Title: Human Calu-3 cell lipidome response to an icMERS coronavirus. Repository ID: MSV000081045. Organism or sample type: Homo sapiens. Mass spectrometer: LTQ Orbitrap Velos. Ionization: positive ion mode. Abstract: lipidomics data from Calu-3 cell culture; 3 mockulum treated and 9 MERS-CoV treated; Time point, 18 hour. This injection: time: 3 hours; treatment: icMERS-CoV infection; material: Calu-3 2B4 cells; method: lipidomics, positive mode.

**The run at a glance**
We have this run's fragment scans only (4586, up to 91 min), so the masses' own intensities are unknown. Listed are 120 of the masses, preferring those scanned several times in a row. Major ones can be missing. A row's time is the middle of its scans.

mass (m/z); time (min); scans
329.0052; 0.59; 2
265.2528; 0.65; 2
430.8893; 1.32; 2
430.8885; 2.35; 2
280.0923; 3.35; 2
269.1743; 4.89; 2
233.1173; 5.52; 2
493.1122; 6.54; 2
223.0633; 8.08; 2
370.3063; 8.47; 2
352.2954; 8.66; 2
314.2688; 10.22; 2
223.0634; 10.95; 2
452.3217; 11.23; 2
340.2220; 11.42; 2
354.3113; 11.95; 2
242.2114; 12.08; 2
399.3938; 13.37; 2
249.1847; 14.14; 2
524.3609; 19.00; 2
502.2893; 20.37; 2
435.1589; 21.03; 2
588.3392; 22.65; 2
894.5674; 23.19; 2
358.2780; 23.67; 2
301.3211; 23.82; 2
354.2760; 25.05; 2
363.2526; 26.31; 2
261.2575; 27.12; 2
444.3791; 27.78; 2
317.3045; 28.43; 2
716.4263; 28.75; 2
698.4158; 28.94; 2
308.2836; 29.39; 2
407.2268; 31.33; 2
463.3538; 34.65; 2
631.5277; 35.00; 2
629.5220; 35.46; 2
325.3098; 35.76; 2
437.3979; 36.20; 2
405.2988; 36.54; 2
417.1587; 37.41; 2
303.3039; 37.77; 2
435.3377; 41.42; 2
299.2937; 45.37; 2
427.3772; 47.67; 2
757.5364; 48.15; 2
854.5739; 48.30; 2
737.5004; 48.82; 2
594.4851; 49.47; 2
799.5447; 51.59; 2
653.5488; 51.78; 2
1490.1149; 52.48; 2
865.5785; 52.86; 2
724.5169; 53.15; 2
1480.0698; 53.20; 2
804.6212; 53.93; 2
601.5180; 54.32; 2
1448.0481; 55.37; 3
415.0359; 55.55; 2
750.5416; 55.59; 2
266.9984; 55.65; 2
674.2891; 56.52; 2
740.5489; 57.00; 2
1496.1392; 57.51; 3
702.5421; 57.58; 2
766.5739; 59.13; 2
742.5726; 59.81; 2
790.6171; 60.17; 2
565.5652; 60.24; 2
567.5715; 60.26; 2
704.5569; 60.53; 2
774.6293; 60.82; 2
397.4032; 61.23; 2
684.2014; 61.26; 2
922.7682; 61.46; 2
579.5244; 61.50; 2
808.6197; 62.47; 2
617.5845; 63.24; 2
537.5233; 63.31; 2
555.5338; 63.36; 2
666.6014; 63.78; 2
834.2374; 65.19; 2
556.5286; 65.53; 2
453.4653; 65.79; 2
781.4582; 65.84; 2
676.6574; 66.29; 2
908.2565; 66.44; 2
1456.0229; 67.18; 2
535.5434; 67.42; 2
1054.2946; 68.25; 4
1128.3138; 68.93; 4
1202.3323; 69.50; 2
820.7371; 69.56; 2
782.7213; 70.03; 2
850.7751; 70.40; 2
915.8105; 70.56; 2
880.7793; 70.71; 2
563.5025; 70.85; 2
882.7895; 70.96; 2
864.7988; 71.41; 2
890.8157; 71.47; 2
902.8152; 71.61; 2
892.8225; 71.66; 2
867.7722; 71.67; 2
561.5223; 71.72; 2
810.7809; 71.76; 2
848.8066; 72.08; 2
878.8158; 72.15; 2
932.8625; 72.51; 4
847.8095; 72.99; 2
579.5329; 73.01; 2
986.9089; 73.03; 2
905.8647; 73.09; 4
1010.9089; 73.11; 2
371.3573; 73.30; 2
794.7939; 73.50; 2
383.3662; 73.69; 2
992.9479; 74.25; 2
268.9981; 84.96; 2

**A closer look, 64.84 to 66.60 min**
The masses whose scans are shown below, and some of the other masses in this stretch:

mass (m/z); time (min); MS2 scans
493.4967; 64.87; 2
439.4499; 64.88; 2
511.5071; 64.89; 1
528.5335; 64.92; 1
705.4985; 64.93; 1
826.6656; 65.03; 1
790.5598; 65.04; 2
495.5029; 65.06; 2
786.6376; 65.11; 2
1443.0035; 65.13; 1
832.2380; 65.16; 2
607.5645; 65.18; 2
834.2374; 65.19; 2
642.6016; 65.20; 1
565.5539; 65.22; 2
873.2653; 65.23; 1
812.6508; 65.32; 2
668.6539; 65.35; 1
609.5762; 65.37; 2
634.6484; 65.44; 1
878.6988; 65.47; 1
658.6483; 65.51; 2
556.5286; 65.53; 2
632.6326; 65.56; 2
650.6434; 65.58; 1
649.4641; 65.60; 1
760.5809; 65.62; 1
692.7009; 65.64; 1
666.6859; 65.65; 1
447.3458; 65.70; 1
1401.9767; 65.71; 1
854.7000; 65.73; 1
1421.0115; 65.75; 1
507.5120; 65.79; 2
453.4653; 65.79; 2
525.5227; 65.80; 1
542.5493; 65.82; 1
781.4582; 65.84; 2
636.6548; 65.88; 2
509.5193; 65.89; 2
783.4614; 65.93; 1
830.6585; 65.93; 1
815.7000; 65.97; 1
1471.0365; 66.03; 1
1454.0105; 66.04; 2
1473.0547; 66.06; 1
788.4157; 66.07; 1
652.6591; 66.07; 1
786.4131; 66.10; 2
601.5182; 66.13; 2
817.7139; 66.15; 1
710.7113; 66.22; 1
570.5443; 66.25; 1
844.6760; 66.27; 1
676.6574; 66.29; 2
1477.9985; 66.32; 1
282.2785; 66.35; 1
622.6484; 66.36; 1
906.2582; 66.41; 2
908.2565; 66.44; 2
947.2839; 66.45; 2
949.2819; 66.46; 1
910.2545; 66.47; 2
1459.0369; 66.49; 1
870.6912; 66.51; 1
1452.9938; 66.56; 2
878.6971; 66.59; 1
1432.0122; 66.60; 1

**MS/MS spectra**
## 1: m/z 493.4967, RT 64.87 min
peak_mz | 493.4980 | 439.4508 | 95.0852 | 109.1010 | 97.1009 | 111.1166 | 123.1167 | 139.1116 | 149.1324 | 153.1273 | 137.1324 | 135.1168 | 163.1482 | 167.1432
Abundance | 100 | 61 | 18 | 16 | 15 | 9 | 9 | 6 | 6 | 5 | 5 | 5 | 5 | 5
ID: Best ion formula, uncertain: C33H65O2+. This scan alone may not settle the call.

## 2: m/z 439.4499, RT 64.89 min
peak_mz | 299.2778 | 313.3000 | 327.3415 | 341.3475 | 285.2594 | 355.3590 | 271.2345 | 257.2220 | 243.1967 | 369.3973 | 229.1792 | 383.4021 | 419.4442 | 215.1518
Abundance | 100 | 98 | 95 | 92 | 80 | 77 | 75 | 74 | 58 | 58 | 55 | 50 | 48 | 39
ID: Best ion formula, uncertain: C29H59O2+. This scan alone may not settle the call. Some main peaks are unassigned, so the spectrum may be mixed.

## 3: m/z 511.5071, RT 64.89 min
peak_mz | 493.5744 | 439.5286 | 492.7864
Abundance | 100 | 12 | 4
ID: Ion formula C33H67O3+; adduct and structure open. This scan alone may not settle the call. Some main peaks are unassigned, so the spectrum may be mixed.

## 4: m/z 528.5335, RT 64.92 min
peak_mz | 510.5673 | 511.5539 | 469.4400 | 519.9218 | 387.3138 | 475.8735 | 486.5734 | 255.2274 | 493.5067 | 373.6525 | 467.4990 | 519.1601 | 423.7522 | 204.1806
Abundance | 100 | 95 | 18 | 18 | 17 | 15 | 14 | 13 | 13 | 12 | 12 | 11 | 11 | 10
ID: Best ion formula, uncertain: C33H70NO3+. This scan alone may not settle the call. Some main peaks are unassigned, so the spectrum may be mixed.

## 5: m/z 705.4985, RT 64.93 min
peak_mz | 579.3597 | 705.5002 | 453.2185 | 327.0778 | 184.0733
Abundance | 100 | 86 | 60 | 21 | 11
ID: Best ion formula, uncertain: C45H70O4P+. This scan alone may not settle the call.
Possible structures for C45H69O4P [M+H]+ (probability): tris(4-nonylphenyl) phosphate, CCCCCCCCCc1ccc(OP(=O)(Oc2ccc(CCCCCCCCC)cc2)Oc2ccc(CCCCCCCCC)cc2)cc1 (0.05); tris(2-nonylphenyl) phosphate, CCCCCCCCCc1ccccc1OP(=O)(Oc1ccccc1CCCCCCCCC)Oc1ccccc1CCCCCCCCC (0.05); none of these (0.90)

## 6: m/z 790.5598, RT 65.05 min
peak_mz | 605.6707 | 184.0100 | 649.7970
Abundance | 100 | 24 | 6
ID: Ion formula C42H81NO10P+; adduct and structure open. This scan alone may not settle the call. Some main peaks are unassigned, so the spectrum may be mixed.

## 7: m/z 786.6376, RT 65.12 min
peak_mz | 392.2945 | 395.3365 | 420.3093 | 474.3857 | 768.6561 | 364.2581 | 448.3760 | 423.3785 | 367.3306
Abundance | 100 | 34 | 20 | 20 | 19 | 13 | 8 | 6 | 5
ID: Best ion formula, uncertain: C45H89NO7P+. This scan alone may not settle the call.

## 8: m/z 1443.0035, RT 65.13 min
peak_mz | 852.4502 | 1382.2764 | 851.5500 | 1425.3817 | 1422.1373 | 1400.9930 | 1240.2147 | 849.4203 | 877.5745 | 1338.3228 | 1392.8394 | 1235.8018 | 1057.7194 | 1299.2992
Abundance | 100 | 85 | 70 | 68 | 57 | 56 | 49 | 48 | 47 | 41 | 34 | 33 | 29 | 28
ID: Precursor loses C2H2O to 1400.9930. Assigned ions: 1400.9930 C77H144NO16P2+, 1235.8018 C65H121O17P2+. Best ion formula, uncertain: C79H146NO17P2+. Some main peaks are unassigned, so the spectrum may be mixed.

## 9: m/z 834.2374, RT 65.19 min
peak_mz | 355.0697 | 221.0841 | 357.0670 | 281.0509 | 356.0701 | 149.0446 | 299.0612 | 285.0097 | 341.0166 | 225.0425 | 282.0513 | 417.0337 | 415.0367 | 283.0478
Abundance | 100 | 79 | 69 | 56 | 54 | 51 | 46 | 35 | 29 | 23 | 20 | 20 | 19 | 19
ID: Fragments with one fitting formula: 149.0446 C5H9O5+. No formula scored well. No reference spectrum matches.

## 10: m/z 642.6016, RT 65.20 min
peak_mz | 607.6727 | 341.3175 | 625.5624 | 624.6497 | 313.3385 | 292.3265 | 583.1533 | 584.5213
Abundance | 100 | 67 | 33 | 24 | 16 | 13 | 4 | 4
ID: Best ion formula, uncertain: C39H80NO5+. This scan alone may not settle the call.

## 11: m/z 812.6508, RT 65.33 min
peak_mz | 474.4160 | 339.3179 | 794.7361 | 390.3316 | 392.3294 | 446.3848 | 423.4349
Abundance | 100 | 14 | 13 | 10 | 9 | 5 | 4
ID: Ion formula C47H91NO7P+; adduct and structure open. This scan alone may not settle the call.

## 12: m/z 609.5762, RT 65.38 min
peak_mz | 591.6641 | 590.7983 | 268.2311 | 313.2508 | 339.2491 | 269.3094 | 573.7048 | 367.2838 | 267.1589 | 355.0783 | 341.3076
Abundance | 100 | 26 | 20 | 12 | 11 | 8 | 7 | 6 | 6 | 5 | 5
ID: Likely inorganic or metal-containing ion. This scan alone may not settle the call.

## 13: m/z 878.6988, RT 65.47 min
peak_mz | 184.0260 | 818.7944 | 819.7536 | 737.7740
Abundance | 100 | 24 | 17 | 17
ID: Best ion formula, uncertain: C52H97NO7P+. This scan alone may not settle the call. Some main peaks are unassigned, so the spectrum may be mixed.

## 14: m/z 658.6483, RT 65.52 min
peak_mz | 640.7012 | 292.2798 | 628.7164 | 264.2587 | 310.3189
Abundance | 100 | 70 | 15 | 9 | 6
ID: Ion formula C44H84NO2+; adduct and structure open. This scan alone may not settle the call. Some main peaks are unassigned, so the spectrum may be mixed.

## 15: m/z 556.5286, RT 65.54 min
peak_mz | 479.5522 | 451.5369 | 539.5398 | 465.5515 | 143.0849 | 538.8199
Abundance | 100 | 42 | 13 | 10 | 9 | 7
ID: Best ion formula, uncertain: C34H70NO4+. This scan alone may not settle the call. Some main peaks are unassigned, so the spectrum may be mixed.

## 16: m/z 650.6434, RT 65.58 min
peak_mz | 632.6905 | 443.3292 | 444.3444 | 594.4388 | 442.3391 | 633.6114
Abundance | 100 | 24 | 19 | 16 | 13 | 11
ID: Best ion formula, uncertain: C42H84NO3+. Some main peaks are unassigned, so the spectrum may be mixed.

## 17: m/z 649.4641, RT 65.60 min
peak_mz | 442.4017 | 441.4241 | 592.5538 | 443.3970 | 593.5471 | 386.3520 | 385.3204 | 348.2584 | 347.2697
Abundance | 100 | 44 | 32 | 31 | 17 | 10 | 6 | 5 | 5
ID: Best ion formula, uncertain: C42H64O3P+. What was isolated is the M+2 isotope of that ion.

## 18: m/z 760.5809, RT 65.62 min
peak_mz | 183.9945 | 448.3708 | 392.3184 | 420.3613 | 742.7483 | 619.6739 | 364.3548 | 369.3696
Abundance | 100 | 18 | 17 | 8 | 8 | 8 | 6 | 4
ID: Best ion formula, uncertain: C42H83NO8P+. This scan alone may not settle the call.

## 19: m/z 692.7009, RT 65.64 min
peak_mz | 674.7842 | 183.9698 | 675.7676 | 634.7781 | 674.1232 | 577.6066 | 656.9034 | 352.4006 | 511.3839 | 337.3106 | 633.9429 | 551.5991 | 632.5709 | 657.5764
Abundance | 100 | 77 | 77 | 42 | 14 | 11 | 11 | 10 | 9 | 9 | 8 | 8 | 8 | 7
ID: Likely inorganic or metal-containing ion.

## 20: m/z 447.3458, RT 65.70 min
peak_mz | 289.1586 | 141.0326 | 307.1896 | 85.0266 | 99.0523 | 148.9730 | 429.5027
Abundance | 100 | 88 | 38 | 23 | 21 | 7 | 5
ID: Likely formula C28H46O4 ([M+H]+, ion C28H47O4+). Some main peaks are unassigned, so the spectrum may be mixed.

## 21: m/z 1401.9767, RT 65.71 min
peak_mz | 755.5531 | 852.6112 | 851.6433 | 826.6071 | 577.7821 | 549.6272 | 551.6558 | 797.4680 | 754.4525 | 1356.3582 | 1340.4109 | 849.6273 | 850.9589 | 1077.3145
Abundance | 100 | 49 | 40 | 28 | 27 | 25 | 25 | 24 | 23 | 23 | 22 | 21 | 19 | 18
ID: Best ion formula, uncertain: C77H143O17P2+. Another ion of the same compound would help confirm this. Some main peaks are unassigned, so the spectrum may be mixed.

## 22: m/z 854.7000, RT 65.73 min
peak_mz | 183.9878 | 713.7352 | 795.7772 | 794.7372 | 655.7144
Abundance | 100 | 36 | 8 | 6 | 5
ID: Best ion formula, uncertain: C50H97NO7P+. This scan alone may not settle the call.

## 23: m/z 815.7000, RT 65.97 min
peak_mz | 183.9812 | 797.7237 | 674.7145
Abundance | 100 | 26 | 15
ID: Best ion formula, uncertain: C47H96N2O6P+.

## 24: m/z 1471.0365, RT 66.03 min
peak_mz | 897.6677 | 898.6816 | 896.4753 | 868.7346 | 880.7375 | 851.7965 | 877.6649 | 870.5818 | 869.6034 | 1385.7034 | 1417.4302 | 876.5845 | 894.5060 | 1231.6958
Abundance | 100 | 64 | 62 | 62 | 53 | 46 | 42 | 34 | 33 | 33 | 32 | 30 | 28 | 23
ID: Best ion formula, uncertain: C81H150NO17P2+. Some main peaks are unassigned, so the spectrum may be mixed.

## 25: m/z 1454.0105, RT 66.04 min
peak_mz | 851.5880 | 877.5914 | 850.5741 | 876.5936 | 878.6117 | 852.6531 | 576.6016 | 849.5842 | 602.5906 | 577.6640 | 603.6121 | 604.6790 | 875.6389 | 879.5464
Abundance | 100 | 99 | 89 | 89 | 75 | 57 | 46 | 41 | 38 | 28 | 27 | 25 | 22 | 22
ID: Best ion formula, uncertain: C81H147O17P2+. Another ion of the same compound would help confirm this. Some main peaks are unassigned, so the spectrum may be mixed.

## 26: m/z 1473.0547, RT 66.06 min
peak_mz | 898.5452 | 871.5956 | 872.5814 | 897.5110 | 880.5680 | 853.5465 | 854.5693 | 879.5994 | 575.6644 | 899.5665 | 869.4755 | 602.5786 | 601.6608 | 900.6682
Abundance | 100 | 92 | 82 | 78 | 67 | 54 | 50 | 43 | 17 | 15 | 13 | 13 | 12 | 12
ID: Best ion formula, uncertain: C81H152NO17P2+. This scan alone may not settle the call. Some main peaks are unassigned, so the spectrum may be mixed.

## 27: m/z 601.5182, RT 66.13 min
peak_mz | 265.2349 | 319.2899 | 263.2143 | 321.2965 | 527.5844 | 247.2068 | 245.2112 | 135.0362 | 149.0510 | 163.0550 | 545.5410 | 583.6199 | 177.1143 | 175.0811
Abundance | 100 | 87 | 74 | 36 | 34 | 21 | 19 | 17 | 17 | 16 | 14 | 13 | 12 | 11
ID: Best ion formula, uncertain: C39H69O4+. Some main peaks are unassigned, so the spectrum may be mixed.

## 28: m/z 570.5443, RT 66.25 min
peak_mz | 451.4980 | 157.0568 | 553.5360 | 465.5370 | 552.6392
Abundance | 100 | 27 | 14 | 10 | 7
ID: Ion formula C35H72NO4+; adduct and structure open. This scan alone may not settle the call.

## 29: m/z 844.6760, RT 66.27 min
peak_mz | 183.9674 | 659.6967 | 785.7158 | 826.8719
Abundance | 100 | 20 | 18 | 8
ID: Best ion formula, uncertain: C48H95NO8P+. This scan alone may not settle the call. Some main peaks are unassigned, so the spectrum may be mixed.

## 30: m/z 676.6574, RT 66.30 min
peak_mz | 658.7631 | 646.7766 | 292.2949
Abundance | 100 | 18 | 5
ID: Likely inorganic or metal-containing ion.

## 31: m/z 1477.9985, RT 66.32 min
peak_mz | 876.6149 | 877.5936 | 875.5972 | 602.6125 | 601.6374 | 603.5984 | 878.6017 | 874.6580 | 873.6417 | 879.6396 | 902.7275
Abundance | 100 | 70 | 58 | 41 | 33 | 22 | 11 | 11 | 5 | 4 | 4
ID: Best ion formula, uncertain: C81H148NaO17P2+. This scan alone may not settle the call. Some main peaks are unassigned, so the spectrum may be mixed.

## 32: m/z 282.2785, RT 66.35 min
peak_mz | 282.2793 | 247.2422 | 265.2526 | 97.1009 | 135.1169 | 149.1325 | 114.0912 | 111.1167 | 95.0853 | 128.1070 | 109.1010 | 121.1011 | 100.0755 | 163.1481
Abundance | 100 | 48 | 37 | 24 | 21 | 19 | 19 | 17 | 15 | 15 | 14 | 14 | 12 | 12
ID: The precursor loses H3N (ammonia) to 265.2526. C18H35NO, seen as [M+H]+: FA 18:1 amide. (fatty acid amide)

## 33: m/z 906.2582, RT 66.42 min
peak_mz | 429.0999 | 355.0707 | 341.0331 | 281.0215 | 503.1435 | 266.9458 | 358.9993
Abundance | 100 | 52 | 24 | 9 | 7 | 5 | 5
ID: Likely siloxane background ion. This scan alone may not settle the call.

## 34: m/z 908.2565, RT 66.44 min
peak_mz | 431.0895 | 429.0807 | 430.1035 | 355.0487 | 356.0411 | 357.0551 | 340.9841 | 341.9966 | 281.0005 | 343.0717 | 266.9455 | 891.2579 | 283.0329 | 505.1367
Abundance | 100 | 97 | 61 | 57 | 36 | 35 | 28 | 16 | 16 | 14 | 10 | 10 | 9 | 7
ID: Likely siloxane background ion. This scan alone may not settle the call.

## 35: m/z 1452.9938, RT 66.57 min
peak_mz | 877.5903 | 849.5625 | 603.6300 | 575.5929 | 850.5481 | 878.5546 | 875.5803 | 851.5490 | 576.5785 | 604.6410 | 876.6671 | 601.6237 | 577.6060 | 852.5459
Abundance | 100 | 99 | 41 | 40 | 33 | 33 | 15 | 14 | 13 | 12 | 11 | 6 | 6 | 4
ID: Best ion formula, uncertain: C79H146NaO17P2+. What was isolated is the M+1 isotope of that ion.

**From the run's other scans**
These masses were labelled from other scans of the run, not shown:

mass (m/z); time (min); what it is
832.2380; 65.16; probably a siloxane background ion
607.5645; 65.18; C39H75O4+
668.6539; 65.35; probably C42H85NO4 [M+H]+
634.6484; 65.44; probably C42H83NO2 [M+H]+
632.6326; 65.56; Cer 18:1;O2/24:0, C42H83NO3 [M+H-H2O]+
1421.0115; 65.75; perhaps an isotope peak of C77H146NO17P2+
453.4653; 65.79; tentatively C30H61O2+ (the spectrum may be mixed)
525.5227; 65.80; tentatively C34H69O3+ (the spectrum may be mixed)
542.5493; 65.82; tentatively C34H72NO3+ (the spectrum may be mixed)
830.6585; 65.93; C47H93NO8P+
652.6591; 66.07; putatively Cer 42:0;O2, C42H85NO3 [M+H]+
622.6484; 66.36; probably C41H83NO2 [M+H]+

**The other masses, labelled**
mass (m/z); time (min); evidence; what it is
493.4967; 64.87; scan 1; tentatively C33H65O2+
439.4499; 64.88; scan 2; tentatively C29H59O2+ (the spectrum may be mixed)
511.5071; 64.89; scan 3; probably C33H67O3+ (the spectrum may be mixed)
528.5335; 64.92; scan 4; tentatively C33H70NO3+ (the spectrum may be mixed)
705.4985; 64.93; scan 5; tentatively C45H70O4P+
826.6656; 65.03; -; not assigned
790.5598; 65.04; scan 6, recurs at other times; probably C42H81NO10P+ (the spectrum may be mixed) (perhaps background, or a peak's tail)
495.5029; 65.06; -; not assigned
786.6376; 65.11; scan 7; tentatively C45H89NO7P+
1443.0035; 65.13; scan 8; tentatively C79H146NO17P2+ (the spectrum may be mixed)
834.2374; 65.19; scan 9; not assigned
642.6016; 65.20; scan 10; tentatively C39H80NO5+
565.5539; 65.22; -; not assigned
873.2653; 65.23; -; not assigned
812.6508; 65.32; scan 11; probably C47H91NO7P+
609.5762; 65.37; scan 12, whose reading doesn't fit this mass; not assigned
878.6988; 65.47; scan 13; tentatively C52H97NO7P+ (the spectrum may be mixed)
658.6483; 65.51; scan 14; probably C44H84NO2+ (the spectrum may be mixed)
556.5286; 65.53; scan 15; tentatively C34H70NO4+ (the spectrum may be mixed)
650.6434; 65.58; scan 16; tentatively C42H84NO3+ (the spectrum may be mixed)
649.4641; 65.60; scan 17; perhaps an isotope peak of C42H64O3P+
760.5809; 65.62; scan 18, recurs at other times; tentatively C42H83NO8P+ (perhaps background, or a peak's tail)
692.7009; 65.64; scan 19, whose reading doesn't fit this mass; not assigned
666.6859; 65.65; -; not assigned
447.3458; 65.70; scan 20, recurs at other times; probably C28H46O4 [M+H]+ (the spectrum may be mixed) (perhaps background, or a peak's tail)
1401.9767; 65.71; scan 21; tentatively C77H143O17P2+ (the spectrum may be mixed)
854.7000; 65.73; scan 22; tentatively C50H97NO7P+
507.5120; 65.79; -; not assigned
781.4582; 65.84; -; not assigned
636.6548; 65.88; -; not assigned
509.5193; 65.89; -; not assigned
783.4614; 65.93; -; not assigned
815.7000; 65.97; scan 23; tentatively C47H96N2O6P+
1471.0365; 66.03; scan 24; tentatively C81H150NO17P2+ (the spectrum may be mixed)
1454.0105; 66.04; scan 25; tentatively C81H147O17P2+ (the spectrum may be mixed)
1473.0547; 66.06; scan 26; tentatively C81H152NO17P2+ (the spectrum may be mixed)
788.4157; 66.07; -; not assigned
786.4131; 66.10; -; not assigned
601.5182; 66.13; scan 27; tentatively C39H69O4+ (the spectrum may be mixed)
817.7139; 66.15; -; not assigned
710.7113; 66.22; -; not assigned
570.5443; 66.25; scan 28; probably C35H72NO4+
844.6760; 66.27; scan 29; tentatively C48H95NO8P+ (the spectrum may be mixed)
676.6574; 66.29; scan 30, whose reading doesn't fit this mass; not assigned
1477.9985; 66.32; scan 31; tentatively C81H148NaO17P2+ (the spectrum may be mixed)
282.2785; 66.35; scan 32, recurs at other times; putatively FA 18:1 amide, C18H35NO [M+H]+, usually a lab contaminant (perhaps background, or a peak's tail)
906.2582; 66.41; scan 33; probably a siloxane background ion
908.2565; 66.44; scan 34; probably a siloxane background ion
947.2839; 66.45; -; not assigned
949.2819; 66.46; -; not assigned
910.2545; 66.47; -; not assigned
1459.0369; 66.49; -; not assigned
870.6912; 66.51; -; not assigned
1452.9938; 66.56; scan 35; perhaps an isotope peak of C79H146NaO17P2+
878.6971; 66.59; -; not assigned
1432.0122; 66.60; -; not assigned